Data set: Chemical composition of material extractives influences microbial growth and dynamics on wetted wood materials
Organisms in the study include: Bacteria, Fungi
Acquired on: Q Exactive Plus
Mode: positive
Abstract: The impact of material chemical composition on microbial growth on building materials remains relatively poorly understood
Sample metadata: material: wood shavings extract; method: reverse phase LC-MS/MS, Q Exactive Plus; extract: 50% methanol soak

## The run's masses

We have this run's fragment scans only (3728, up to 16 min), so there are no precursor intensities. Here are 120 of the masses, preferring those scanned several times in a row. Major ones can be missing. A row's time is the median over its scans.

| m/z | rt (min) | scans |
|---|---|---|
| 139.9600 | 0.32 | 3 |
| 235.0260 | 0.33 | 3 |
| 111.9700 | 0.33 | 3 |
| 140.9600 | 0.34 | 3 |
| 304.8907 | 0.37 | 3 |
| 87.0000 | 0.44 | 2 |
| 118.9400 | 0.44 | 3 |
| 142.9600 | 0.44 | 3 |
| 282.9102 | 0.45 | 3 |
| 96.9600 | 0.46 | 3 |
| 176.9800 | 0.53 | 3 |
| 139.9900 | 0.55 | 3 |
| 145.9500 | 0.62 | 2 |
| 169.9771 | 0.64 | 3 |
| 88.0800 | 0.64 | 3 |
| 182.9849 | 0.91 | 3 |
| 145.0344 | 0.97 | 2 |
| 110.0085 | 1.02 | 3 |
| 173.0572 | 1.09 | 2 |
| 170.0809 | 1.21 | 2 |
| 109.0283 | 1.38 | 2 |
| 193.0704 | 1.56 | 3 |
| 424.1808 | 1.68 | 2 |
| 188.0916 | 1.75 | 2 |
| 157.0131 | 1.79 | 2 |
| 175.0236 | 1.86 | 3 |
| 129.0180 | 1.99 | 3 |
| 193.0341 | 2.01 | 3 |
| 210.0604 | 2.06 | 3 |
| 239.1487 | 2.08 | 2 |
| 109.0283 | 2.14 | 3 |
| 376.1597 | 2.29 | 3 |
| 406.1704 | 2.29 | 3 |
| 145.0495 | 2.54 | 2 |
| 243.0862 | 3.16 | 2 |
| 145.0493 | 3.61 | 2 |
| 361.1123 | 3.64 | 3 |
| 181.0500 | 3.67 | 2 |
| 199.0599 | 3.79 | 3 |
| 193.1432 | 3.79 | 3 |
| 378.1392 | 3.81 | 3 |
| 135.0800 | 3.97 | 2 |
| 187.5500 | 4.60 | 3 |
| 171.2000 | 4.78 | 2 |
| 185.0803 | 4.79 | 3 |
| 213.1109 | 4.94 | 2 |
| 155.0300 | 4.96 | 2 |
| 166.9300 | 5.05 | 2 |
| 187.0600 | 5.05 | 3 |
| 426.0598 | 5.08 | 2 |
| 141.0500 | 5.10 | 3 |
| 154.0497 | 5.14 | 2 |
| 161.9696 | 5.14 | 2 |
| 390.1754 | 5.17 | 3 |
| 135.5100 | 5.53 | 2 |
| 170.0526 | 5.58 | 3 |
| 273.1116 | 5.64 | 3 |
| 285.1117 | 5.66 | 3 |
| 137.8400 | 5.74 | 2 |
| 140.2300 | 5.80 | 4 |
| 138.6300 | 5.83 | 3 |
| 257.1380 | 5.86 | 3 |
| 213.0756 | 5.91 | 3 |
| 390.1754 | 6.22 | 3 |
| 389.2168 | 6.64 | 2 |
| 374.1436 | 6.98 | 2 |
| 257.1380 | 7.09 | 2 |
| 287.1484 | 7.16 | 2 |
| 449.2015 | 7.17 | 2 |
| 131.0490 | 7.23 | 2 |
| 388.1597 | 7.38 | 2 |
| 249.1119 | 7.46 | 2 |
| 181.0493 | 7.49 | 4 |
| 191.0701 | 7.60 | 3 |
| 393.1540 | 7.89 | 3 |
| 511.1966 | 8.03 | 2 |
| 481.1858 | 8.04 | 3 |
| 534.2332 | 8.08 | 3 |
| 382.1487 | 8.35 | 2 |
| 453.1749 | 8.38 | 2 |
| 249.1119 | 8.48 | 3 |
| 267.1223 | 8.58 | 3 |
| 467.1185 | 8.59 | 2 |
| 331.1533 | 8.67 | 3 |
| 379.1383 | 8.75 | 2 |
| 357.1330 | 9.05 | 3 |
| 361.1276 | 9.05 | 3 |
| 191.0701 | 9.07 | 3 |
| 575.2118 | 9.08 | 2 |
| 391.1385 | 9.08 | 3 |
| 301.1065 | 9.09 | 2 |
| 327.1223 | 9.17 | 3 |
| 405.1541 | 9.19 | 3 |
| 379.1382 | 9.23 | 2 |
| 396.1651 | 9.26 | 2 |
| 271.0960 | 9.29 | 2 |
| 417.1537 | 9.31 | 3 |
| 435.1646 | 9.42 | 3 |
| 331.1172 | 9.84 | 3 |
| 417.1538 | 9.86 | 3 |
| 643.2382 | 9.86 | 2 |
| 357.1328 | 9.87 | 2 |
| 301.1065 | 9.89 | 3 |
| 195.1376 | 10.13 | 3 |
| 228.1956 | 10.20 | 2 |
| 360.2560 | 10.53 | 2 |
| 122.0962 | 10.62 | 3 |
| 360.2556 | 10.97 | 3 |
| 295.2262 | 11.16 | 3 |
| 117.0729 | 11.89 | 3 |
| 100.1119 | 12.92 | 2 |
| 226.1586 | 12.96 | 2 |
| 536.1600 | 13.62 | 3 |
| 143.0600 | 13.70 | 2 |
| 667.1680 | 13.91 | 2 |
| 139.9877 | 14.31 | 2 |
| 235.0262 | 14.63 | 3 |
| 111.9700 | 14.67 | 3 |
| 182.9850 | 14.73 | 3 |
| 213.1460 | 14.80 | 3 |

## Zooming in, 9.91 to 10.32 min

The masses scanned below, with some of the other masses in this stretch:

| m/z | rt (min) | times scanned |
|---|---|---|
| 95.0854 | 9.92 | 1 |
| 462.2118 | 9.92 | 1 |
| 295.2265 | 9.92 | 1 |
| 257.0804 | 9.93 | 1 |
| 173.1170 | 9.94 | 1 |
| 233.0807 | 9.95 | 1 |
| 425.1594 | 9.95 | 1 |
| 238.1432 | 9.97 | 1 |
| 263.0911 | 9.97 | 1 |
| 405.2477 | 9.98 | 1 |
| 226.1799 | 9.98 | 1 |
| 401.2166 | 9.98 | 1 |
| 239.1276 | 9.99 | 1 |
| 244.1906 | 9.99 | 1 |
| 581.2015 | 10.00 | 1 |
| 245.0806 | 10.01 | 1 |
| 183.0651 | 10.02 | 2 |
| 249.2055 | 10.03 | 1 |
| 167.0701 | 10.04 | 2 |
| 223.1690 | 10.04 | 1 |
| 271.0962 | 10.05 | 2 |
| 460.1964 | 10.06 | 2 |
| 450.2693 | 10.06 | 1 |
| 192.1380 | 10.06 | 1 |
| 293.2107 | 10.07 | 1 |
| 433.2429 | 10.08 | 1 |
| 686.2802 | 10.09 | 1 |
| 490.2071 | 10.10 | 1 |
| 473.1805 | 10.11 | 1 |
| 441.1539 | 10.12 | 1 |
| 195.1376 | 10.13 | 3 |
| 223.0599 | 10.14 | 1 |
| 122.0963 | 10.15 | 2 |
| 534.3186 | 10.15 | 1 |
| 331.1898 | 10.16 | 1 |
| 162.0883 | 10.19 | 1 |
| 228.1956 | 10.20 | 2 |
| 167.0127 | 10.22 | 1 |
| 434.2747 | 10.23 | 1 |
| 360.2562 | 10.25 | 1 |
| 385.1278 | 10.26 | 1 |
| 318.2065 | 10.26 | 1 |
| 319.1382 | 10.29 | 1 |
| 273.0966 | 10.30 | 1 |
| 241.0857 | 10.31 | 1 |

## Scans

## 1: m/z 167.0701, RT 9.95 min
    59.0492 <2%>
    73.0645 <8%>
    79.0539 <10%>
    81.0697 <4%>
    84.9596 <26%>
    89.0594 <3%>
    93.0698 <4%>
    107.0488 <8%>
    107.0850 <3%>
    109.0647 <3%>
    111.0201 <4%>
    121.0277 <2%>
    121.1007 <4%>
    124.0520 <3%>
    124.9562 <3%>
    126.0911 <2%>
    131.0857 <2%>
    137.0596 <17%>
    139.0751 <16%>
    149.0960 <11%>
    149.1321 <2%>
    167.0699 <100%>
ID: Ion formula C9H11O3+; adduct and structure open. Possibly formed in the source.
Assigned peaks:
- m/z 59.0492 C3H7O+ (C6H4O2 lost)
- m/z 79.0539 C6H7+ (C3H4O3 lost)
- m/z 81.0697 C6H9+ (C3H2O3 lost)
- m/z 93.0698 C7H9+ (C2H2O3 lost)
- m/z 107.0488 C7H7O+ (C2H4O2 lost)
- m/z 109.0647 C7H9O+ (C2H2O2 lost)
- m/z 121.0277 C7H5O2+ (C2H6O lost)
- m/z 124.0520 C7H8O2+•
- m/z 137.0596 C8H9O2+ (CH2O lost)
- m/z 139.0751 C8H11O2+ (CO lost)
- m/z 167.0699 C9H11O3+ (precursor)

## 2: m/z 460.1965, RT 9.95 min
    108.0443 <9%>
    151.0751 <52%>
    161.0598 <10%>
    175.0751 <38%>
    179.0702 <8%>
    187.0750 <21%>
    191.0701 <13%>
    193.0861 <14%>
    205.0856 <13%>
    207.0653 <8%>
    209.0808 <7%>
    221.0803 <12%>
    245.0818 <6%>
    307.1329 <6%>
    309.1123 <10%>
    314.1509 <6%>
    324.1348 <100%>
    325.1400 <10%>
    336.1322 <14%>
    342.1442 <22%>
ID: Formula candidates: C24H30NO8+ 0.83. Assuming C24H30NO8+: fragment formulas: 309.1123 C19H17O4+, 307.1329 C20H19O3+, 245.0818 C14H13O4+, 221.0803 C12H13O4+, 209.0808 C11H13O4+, 207.0653 C11H11O4+, 205.0856 C12H13O3+, 193.0861 C11H13O3+, 191.0701 C11H11O3+, 187.0750 C12H11O2+, 179.0702 C10H11O3+, 175.0751 C11H11O2+, 161.0598 C10H9O2+, 151.0751 C9H11O2+. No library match.

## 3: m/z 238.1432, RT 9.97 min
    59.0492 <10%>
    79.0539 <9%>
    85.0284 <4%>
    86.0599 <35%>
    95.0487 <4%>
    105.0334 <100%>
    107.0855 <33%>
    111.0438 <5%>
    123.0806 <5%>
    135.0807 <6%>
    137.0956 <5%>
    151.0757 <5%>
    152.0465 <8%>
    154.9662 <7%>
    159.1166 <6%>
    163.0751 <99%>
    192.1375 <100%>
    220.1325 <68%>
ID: Ion C13H20NO3+, likely [M+H]+ of C13H19NO3; structure open.
Assigned peaks:
- m/z 59.0492 C3H7O+ (C10H13NO2 lost)
- m/z 79.0539 C6H7+ (C7H13NO3 lost)
- m/z 85.0284 C4H5O2+ (C9H15NO lost)
- m/z 86.0599 C4H8NO+ (C9H12O2 lost)
- m/z 95.0487 C6H7O+ (C7H13NO2 lost)
- m/z 105.0334 C7H5O+ (C6H15NO2 lost)
- m/z 107.0855 C8H11+ (C5H9NO3 lost)
- m/z 111.0438 C6H7O2+ (C7H13NO lost)
- m/z 123.0806 C8H11O+ (C5H9NO2 lost)
- m/z 135.0807 C9H11O+ (C4H9NO2 lost)
- m/z 137.0956 C9H13O+ (C4H7NO2 lost)
- m/z 151.0757 C9H11O2+ (C4H9NO lost)
- m/z 159.1166 C12H15+ (CH5NO3 lost)
- m/z 163.0751 C10H11O2+ (C3H9NO lost)
- m/z 192.1375 C12H18NO+ (CH2O2 lost)
- m/z 220.1325 C13H18NO2+ (H2O lost)

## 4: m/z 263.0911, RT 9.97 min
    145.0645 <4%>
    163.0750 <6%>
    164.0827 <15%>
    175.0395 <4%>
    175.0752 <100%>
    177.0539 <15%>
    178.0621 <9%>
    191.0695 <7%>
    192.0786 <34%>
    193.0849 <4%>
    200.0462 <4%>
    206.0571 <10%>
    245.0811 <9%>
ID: Ion C14H15O5+, likely [M+H]+ of C14H14O5; structure open.
Candidates for C14H14O5 [M+H]+, with the chance of each:
- 6,8-dimethoxy-3-(2-oxopropyl)isochromen-1-one, COc1cc(OC)c2c(=O)oc(CC(C)=O)cc2c1, p=0.36
- 1-acetyl-1-hydroxy-6,8-dimethoxynaphthalen-2-one, COc1cc2c(c(OC)c1)C(O)(C(C)=O)C(=O)C=C2, p=0.06
- not listed, p=0.58
Assigned peaks:
- m/z 145.0645 C10H9O+ (C4H6O4 lost)
- m/z 163.0750 C10H11O2+ (C4H4O3 lost)
- m/z 164.0827 C10H12O2+•
- m/z 175.0395 C10H7O3+ (C4H8O2 lost)
- m/z 175.0752 C11H11O2+ (C3H4O3 lost)
- m/z 177.0539 C10H9O3+ (C4H6O2 lost)
- m/z 191.0695 C11H11O3+ (C3H4O2 lost)
- m/z 192.0786 C11H12O3+•
- m/z 245.0811 C14H13O4+ (H2O lost)

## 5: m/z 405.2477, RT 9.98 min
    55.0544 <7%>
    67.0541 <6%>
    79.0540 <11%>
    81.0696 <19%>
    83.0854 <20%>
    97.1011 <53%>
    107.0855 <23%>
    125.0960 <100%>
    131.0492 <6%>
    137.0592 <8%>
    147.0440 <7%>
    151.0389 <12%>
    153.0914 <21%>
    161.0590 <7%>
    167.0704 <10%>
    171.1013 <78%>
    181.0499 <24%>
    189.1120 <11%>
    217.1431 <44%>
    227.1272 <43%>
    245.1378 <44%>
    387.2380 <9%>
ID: Best ion formula, uncertain: C20H37O8+.
Assigned peaks:
- m/z 55.0544 C4H7+
- m/z 67.0541 C5H7+
- m/z 79.0540 C6H7+
- m/z 81.0696 C6H9+
- m/z 83.0854 C6H11+
- m/z 97.1011 C7H13+
- m/z 107.0855 C8H11+
- m/z 125.0960 C8H13O+
- m/z 131.0492 C9H7O+
- m/z 137.0592 C8H9O2+
- m/z 147.0440 C9H7O2+
- m/z 151.0389 C8H7O3+
- m/z 153.0914 C9H13O2+
- m/z 161.0590 C10H9O2+
- m/z 167.0704 C9H11O3+
- m/z 171.1013 C9H15O3+
- m/z 181.0499 C9H9O4+
- m/z 189.1120 C9H17O4+
- m/z 217.1431 C11H21O4+ (C9H16O4 lost)
- m/z 227.1272 C12H19O4+ (C8H18O4 lost)
- m/z 245.1378 C12H21O5+ (C8H16O3 lost)
- m/z 387.2380 C20H35O7+ (H2O lost)

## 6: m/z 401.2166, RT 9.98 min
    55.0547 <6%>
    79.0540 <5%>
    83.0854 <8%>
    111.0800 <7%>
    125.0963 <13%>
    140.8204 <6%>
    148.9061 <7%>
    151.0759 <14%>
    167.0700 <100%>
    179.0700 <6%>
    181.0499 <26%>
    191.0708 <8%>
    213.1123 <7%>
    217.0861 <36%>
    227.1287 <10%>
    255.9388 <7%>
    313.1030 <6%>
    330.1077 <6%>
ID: Best ion formula, uncertain: C20H33O8+. This ion alone may not settle the call.
Assigned peaks:
- m/z 55.0547 C4H7+
- m/z 79.0540 C6H7+
- m/z 83.0854 C6H11+
- m/z 111.0800 C7H11O+
- m/z 125.0963 C8H13O+
- m/z 151.0759 C9H11O2+
- m/z 167.0700 C9H11O3+
- m/z 179.0700 C10H11O3+
- m/z 181.0499 C9H9O4+
- m/z 191.0708 C11H11O3+
- m/z 213.1123 C11H17O4+ (C9H16O4 lost)
- m/z 217.0861 C13H13O3+
- m/z 227.1287 C12H19O4+ (C8H14O4 lost)

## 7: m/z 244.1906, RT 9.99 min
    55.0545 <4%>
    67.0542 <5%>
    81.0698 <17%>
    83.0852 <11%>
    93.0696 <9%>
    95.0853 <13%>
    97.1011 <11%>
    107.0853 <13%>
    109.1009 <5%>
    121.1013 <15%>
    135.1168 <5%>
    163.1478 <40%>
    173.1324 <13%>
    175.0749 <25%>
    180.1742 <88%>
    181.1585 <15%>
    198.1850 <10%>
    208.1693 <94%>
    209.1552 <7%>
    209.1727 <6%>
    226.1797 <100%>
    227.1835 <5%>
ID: Ion C13H26NO3+, likely [M+H]+ of C13H25NO3; structure open. Class: Fatty Acyls.
Candidates for C13H25NO3 [M+H]+, with the chance of each:
- 13-amino-13-oxotridecanoic acid, NC(=O)CCCCCCCCCCCC(=O)O (in silico), p=0.21
- not listed, p=0.79
Assigned peaks:
- m/z 55.0545 C4H7+ (C9H19NO3 lost)
- m/z 67.0542 C5H7+ (C8H19NO3 lost)
- m/z 81.0698 C6H9+ (C7H17NO3 lost)
- m/z 83.0852 C6H11+ (C7H15NO3 lost)
- m/z 93.0696 C7H9+
- m/z 95.0853 C7H11+ (C6H15NO3 lost)
- m/z 97.1011 C7H13+ (C6H13NO3 lost)
- m/z 107.0853 C8H11+
- m/z 109.1009 C8H13+ (C5H13NO3 lost)
- m/z 121.1013 C9H13+
- m/z 135.1168 C10H15+
- m/z 163.1478 C12H19+
- m/z 173.1324 C13H17+
- m/z 180.1742 C12H22N+ (CH2O2 + H2O lost)
- m/z 181.1585 C12H21O+ (CH5NO2 lost)
- m/z 198.1850 C12H24NO+ (CH2O2 lost)
- m/z 208.1693 C13H22NO+ (2 H2O lost)
- m/z 226.1797 C13H24NO2+ (H2O lost)

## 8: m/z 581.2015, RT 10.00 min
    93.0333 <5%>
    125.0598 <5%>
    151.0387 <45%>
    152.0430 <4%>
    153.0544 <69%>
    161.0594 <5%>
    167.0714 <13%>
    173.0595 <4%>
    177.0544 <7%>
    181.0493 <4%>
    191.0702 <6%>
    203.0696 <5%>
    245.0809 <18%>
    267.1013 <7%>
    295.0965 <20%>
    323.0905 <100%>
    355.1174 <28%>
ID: Best ion formula, uncertain: C31H33O11+.
Assigned peaks:
- m/z 93.0333 C6H5O+
- m/z 125.0598 C7H9O2+
- m/z 151.0387 C8H7O3+
- m/z 153.0544 C8H9O3+
- m/z 161.0594 C10H9O2+
- m/z 173.0595 C11H9O2+
- m/z 177.0544 C10H9O3+
- m/z 181.0493 C9H9O4+
- m/z 191.0702 C11H11O3+
- m/z 203.0696 C12H11O3+
- m/z 245.0809 C14H13O4+
- m/z 267.1013 C17H15O3+
- m/z 295.0965 C18H15O4+
- m/z 323.0905 C19H15O5+
- m/z 355.1174 C20H19O6+

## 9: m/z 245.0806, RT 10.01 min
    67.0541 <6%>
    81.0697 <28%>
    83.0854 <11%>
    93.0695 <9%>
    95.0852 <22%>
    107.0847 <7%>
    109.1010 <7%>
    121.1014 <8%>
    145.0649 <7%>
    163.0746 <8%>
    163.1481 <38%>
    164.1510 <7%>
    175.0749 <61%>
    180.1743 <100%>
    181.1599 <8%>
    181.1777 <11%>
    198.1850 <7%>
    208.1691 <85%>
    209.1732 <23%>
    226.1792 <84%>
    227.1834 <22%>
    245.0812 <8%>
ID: Ion formula C14H13O4+; adduct and structure open. This ion alone may not settle the call. Much of the strong signal is not assigned to this ion.

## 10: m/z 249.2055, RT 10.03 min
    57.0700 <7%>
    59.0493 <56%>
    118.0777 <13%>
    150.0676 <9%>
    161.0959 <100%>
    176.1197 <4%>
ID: By mass alone: 59.0493 C3H7O+, 57.0700 C4H9+. Formula: undetermined. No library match.

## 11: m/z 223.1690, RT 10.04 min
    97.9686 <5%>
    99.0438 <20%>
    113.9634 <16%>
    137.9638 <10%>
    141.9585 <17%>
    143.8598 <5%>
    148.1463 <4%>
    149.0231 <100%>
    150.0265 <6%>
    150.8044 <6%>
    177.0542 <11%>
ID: Best ion formula, uncertain: C14H23O2+. This scan alone may not settle the call. Much of the strong signal is not assigned to this ion.

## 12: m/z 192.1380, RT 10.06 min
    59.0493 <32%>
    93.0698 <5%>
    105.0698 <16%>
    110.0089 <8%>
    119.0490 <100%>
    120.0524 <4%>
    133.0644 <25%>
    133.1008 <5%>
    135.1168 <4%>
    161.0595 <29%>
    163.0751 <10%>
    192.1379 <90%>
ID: Ion formula C12H18NO+; adduct and structure open.
Assigned peaks:
- m/z 59.0493 C3H7O+ (C9H11N lost)
- m/z 93.0698 C7H9+ (C5H9NO lost)
- m/z 105.0698 C8H9+ (C4H9NO lost)
- m/z 119.0490 C8H7O+ (C4H11N lost)
- m/z 133.0644 C9H9O+ (C3H9N lost)
- m/z 133.1008 C10H13+ (C2H5NO lost)
- m/z 135.1168 C10H15+ (C2H3NO lost)
- m/z 192.1379 C12H18NO+ (precursor)

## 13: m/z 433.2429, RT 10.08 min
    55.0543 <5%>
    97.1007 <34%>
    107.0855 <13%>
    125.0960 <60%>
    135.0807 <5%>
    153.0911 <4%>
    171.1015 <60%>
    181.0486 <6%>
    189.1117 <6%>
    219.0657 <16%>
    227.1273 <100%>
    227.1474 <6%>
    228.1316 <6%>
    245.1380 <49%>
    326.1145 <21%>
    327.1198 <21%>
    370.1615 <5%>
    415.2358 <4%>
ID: Best ion formula, uncertain: C21H37O9+.
Assigned peaks:
- m/z 55.0543 C4H7+
- m/z 97.1007 C7H13+
- m/z 107.0855 C8H11+
- m/z 125.0960 C8H13O+
- m/z 135.0807 C9H11O+
- m/z 153.0911 C9H13O2+
- m/z 171.1015 C9H15O3+
- m/z 181.0486 C9H9O4+
- m/z 189.1117 C9H17O4+
- m/z 219.0657 C12H11O4+
- m/z 227.1273 C12H19O4+
- m/z 245.1380 C12H21O5+ (C9H16O4 lost)

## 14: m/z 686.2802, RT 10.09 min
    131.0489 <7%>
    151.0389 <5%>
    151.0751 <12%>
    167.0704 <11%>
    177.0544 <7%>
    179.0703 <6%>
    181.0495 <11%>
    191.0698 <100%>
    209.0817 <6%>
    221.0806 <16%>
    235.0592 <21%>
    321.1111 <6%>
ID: Formula candidates: C35H44NO13+ 0.51. Assuming C35H44NO13+: peaks explained: 321.1111 C20H17O4+, 235.0592 C12H11O5+, 221.0806 C12H13O4+, 209.0817 C11H13O4+, 191.0698 C11H11O3+, 181.0495 C9H9O4+, 179.0703 C10H11O3+, 177.0544 C10H9O3+, 167.0704 C9H11O3+, 151.0751 C9H11O2+, 151.0389 C8H7O3+, 131.0489 C9H7O+. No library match.

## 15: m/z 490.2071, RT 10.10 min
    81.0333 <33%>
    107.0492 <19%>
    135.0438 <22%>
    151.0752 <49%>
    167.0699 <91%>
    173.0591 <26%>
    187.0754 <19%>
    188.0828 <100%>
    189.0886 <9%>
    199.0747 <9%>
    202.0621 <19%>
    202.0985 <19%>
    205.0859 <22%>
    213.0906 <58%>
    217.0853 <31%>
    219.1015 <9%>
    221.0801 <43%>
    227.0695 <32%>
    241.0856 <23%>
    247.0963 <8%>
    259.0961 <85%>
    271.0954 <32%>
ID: Likely calcium adduct ion: CaC16H39N4O8Cl+.

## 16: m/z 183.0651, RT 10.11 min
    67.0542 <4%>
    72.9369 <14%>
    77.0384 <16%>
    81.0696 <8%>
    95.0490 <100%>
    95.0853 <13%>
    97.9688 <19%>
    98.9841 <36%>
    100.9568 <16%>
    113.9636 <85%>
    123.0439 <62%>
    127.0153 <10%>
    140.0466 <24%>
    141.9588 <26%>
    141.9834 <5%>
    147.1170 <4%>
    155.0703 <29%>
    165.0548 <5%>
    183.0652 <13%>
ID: Ion C9H11O4+, likely [M+H]+ of C9H10O4; structure open.
Candidates for C9H10O4 [M+H]+, with the chance of each:
- Syringaldehyde, COc1cc(C=O)cc(OC)c1O, p=0.32
- not listed, p=0.68
Assigned peaks:
- m/z 67.0542 C5H7+ (C4H4O4 lost)
- m/z 77.0384 C6H5+ (C3H6O4 lost)
- m/z 81.0696 C6H9+ (C3H2O4 lost)
- m/z 95.0490 C6H7O+ (C3H4O3 lost)
- m/z 95.0853 C7H11+ (C2O4 lost)
- m/z 123.0439 C7H7O2+ (C2H4O2 lost)
- m/z 140.0466 C7H8O3+•
- m/z 155.0703 C8H11O3+ (CO lost)
- m/z 165.0548 C9H9O3+ (H2O lost)
- m/z 183.0652 C9H11O4+ (precursor)

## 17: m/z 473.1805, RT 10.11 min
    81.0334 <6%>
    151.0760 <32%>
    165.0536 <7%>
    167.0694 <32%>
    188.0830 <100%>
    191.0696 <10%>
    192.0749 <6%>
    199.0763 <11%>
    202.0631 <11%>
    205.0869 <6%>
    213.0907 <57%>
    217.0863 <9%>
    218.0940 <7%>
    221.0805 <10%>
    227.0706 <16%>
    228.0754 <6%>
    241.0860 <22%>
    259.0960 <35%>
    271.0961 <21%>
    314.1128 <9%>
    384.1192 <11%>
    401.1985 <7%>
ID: Ion C25H29O9+, likely [M+H]+ of C25H28O9; structure open.
Candidates for C25H28O9 [M+H]+, with the chance of each:
- COc1cc(C2OCC3C(c4cc(OC)c(OC(C)=O)c(OC)c4)OCC23)ccc1OC(C)=O, p=0.10
- not listed, p=0.90
Assigned peaks:
- m/z 81.0334 C5H5O+
- m/z 151.0760 C9H11O2+
- m/z 165.0536 C9H9O3+
- m/z 167.0694 C9H11O3+
- m/z 188.0830 C12H12O2+•
- m/z 191.0696 C11H11O3+
- m/z 202.0631 C12H10O3+•
- m/z 213.0907 C14H13O2+
- m/z 217.0863 C13H13O3+
- m/z 221.0805 C12H13O4+
- m/z 227.0706 C14H11O3+
- m/z 241.0860 C15H13O3+
- m/z 259.0960 C15H15O4+
- m/z 271.0961 C16H15O4+
- m/z 384.1192 C21H20O7+•

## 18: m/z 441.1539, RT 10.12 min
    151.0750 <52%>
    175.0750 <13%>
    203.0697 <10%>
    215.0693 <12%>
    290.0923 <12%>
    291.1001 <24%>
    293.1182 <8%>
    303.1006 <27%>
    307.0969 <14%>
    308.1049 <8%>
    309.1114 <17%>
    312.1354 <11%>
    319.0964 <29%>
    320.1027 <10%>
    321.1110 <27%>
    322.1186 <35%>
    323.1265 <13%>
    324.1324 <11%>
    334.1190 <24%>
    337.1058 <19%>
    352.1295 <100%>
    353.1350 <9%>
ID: Best formula C24H24O8 as [M+H]+; not identified further.
Assigned peaks:
- m/z 151.0750 C9H11O2+
- m/z 175.0750 C11H11O2+
- m/z 203.0697 C12H11O3+
- m/z 215.0693 C13H11O3+
- m/z 290.0923 C19H14O3+•
- m/z 291.1001 C19H15O3+ (C5H10O5 lost)
- m/z 293.1182 C19H17O3+ (C5H8O5 lost)
- m/z 303.1006 C20H15O3+ (C4H10O5 lost)
- m/z 307.0969 C19H15O4+ (C5H10O4 lost)
- m/z 309.1114 C19H17O4+ (C5H8O4 lost)
- m/z 312.1354 C19H20O4+•
- m/z 319.0964 C20H15O4+ (C4H10O4 lost)
- m/z 321.1110 C20H17O4+ (C4H8O4 lost)
- m/z 322.1186 C20H18O4+•
- m/z 323.1265 C20H19O4+ (C4H6O4 lost)
- m/z 334.1190 C21H18O4+•
- m/z 337.1058 C20H17O5+ (C4H8O3 lost)
- m/z 352.1295 C21H20O5+•

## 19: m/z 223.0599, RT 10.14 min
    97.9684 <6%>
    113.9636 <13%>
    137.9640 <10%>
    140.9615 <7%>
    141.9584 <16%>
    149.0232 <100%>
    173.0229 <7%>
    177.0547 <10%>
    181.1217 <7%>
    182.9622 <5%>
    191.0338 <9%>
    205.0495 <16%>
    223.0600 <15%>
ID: Ion C11H11O5+, likely [M+H]+ of C11H10O5; structure open.
Candidates for C11H10O5 [M+H]+, with the chance of each:
- ethyl 2-(1,3-benzodioxol-5-yl)-2-oxoacetate, CCOC(=O)C(=O)c1ccc2c(c1)OCO2, p=0.05
- 2-(2-oxopropoxycarbonyl)benzoic acid, CC(=O)COC(=O)c1ccccc1C(=O)O, p=0.04
- 2-(oxiran-2-ylmethoxycarbonyl)benzoic acid, O=C(O)c1ccccc1C(=O)OCC1CO1, p=0.03
- not listed, p=0.88
Assigned peaks:
- m/z 149.0232 C8H5O3+ (C3H6O2 lost)
- m/z 177.0547 C10H9O3+ (CH2O2 lost)
- m/z 191.0338 C10H7O4+ (CH4O lost)
- m/z 205.0495 C11H9O4+ (H2O lost)
- m/z 223.0600 C11H11O5+ (precursor)

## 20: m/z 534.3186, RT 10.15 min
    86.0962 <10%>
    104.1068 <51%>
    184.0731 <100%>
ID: Likely the lipid PC 18:2 (C26H48NO8P, [M+H]+).
Assigned peaks:
- m/z 86.0962 C5H12N+
- m/z 104.1068 C5H14NO+
- m/z 184.0731 C5H15NO4P+

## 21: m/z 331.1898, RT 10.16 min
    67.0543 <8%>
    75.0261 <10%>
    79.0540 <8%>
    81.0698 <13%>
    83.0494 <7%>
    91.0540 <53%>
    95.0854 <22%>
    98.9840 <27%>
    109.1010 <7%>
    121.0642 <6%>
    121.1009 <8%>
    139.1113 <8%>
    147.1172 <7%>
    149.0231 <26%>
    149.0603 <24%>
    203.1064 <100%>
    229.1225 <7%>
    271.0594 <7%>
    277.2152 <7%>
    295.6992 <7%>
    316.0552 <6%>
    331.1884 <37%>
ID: Ion formula C20H27O4+; adduct and structure open.
Assigned peaks:
- m/z 67.0543 C5H7+
- m/z 79.0540 C6H7+
- m/z 81.0698 C6H9+
- m/z 83.0494 C5H7O+
- m/z 91.0540 C7H7+
- m/z 95.0854 C7H11+
- m/z 109.1010 C8H13+
- m/z 121.0642 C8H9O+
- m/z 121.1009 C9H13+
- m/z 139.1113 C9H15O+ (C11H12O3 lost)
- m/z 147.1172 C11H15+ (C9H12O4 lost)
- m/z 149.0231 C8H5O3+ (C12H22O lost)
- m/z 149.0603 C9H9O2+ (C11H18O2 lost)
- m/z 203.1064 C13H15O2+ (C7H12O2 lost)
- m/z 229.1225 C15H17O2+ (C5H10O2 lost)
- m/z 331.1884 C20H27O4+ (precursor)

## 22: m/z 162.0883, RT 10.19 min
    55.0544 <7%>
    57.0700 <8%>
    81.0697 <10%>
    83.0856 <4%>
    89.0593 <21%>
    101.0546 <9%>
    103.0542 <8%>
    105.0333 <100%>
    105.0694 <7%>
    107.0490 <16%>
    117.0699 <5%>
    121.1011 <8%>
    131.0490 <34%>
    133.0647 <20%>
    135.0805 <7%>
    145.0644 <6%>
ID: By mass alone: 89.0593 C4H9O2+, 81.0697 C6H9+, 57.0700 C4H9+, 55.0544 C4H7+. Often a marker: 89.0593 (polyethylene glycol unit); isomers are possible. Formula: undetermined. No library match.

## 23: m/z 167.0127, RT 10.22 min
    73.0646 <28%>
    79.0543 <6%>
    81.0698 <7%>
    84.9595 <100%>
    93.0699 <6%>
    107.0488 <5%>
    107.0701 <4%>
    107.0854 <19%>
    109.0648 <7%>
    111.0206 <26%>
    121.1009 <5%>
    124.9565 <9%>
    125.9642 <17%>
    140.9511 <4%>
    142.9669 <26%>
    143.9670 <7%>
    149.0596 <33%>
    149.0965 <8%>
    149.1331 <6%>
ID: Formula: undetermined. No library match.

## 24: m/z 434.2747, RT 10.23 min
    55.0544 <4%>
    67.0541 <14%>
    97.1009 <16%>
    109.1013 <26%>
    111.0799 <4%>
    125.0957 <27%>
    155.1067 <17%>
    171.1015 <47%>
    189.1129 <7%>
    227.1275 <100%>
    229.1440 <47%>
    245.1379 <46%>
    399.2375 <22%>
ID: Best ion formula, uncertain: C21H40NO8+.
Assigned peaks:
- m/z 55.0544 C4H7+
- m/z 67.0541 C5H7+
- m/z 97.1009 C7H13+
- m/z 109.1013 C8H13+
- m/z 111.0799 C7H11O+
- m/z 125.0957 C8H13O+
- m/z 155.1067 C9H15O2+
- m/z 171.1015 C9H15O3+
- m/z 189.1129 C9H17O4+
- m/z 227.1275 C12H19O4+
- m/z 229.1440 C12H21O4+
- m/z 245.1379 C12H21O5+ (C9H19NO3 lost)
- m/z 399.2375 C21H35O7+ (H2O + NH3 lost)

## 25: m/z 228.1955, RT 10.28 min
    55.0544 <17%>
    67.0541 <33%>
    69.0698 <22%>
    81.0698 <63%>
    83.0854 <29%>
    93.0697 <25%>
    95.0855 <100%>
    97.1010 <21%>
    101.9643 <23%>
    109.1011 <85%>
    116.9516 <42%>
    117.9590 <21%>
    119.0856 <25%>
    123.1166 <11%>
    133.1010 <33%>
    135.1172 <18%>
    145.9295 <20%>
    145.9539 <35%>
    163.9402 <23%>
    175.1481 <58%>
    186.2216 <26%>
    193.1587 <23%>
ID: The ion is best explained as C13H26NO2+.
Assigned peaks:
- m/z 55.0544 C4H7+ (C9H19NO2 lost)
- m/z 67.0541 C5H7+ (C8H19NO2 lost)
- m/z 69.0698 C5H9+ (C8H17NO2 lost)
- m/z 81.0698 C6H9+ (C7H17NO2 lost)
- m/z 83.0854 C6H11+ (C7H15NO2 lost)
- m/z 93.0697 C7H9+
- m/z 95.0855 C7H11+ (C6H15NO2 lost)
- m/z 97.1010 C7H13+ (C6H13NO2 lost)
- m/z 109.1011 C8H13+ (C5H13NO2 lost)
- m/z 119.0856 C9H11+
- m/z 123.1166 C9H15+ (C4H11NO2 lost)
- m/z 133.1010 C10H13+
- m/z 135.1172 C10H15+
- m/z 175.1481 C13H19+ (2 H2O + NH3 lost)
- m/z 193.1587 C13H21O+ (H2O + NH3 lost)

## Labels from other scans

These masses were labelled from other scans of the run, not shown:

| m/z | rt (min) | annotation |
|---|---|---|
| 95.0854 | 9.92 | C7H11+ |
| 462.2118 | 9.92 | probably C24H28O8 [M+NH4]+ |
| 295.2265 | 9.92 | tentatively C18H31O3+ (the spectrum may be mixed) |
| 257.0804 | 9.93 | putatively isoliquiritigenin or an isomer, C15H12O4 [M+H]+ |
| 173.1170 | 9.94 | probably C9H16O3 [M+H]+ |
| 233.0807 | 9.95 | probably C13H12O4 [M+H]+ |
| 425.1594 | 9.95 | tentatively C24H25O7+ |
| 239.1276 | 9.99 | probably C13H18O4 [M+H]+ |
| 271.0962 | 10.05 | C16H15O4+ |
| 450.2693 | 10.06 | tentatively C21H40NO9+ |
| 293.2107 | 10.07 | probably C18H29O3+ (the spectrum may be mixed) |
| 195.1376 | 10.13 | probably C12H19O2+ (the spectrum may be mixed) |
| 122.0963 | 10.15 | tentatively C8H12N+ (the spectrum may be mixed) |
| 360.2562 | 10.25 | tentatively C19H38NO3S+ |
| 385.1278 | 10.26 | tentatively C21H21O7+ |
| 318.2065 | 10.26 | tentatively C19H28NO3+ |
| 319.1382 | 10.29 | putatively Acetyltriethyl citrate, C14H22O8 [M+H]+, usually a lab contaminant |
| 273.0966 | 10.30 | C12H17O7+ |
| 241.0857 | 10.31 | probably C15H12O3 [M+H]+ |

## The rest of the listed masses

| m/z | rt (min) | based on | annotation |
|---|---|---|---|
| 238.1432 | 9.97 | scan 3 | probably C13H19NO3 [M+H]+ |
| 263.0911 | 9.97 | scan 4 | probably C14H14O5 [M+H]+ |
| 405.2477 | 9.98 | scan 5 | tentatively C20H37O8+ |
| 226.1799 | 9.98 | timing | probably [M+H-H2O]+ of the molecule that gives 244.1906 (C13H25NO3) |
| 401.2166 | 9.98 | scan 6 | tentatively C20H33O8+ |
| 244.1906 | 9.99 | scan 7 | probably C13H25NO3 [M+H]+ |
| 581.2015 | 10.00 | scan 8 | tentatively C31H33O11+ |
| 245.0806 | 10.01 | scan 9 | probably C14H13O4+ (the spectrum may be mixed) |
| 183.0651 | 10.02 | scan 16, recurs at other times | probably C9H10O4 [M+H]+ (perhaps background, or a peak's tail) |
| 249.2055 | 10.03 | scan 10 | not assigned |
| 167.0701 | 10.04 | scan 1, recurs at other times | C9H11O3+ (perhaps background, or a peak's tail) |
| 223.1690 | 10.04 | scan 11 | tentatively C14H23O2+ (the spectrum may be mixed) |
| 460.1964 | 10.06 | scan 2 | not assigned |
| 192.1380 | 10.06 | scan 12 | C12H18NO+ |
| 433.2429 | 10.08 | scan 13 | tentatively C21H37O9+ |
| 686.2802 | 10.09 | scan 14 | not assigned |
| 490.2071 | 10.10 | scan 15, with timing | probably [M+NH4]+ of the molecule that gives 473.1805 (C25H28O9) |
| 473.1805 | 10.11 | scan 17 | probably C25H28O9 [M+H]+ |
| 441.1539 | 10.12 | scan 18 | probably C24H24O8 [M+H]+ |
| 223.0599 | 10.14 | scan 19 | probably C11H10O5 [M+H]+ |
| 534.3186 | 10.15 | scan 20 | likely PC 18:2, C26H48NO8P [M+H]+ |
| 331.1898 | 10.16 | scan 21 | C20H27O4+ |
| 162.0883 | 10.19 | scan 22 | not assigned |
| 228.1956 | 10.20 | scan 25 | C13H26NO2+ |
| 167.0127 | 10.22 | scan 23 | not assigned |
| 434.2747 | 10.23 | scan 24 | tentatively C21H40NO8+ |

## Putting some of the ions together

- At 9.99 min, 2 masses probably come from one molecule, C13H25NO3: 244.1906 [M+H]+ and 226.1799 [M+H-H2O]+.
- At 10.11 min, 2 masses probably come from one molecule, C25H28O9: 473.1805 [M+H]+ and 490.2071 [M+NH4]+.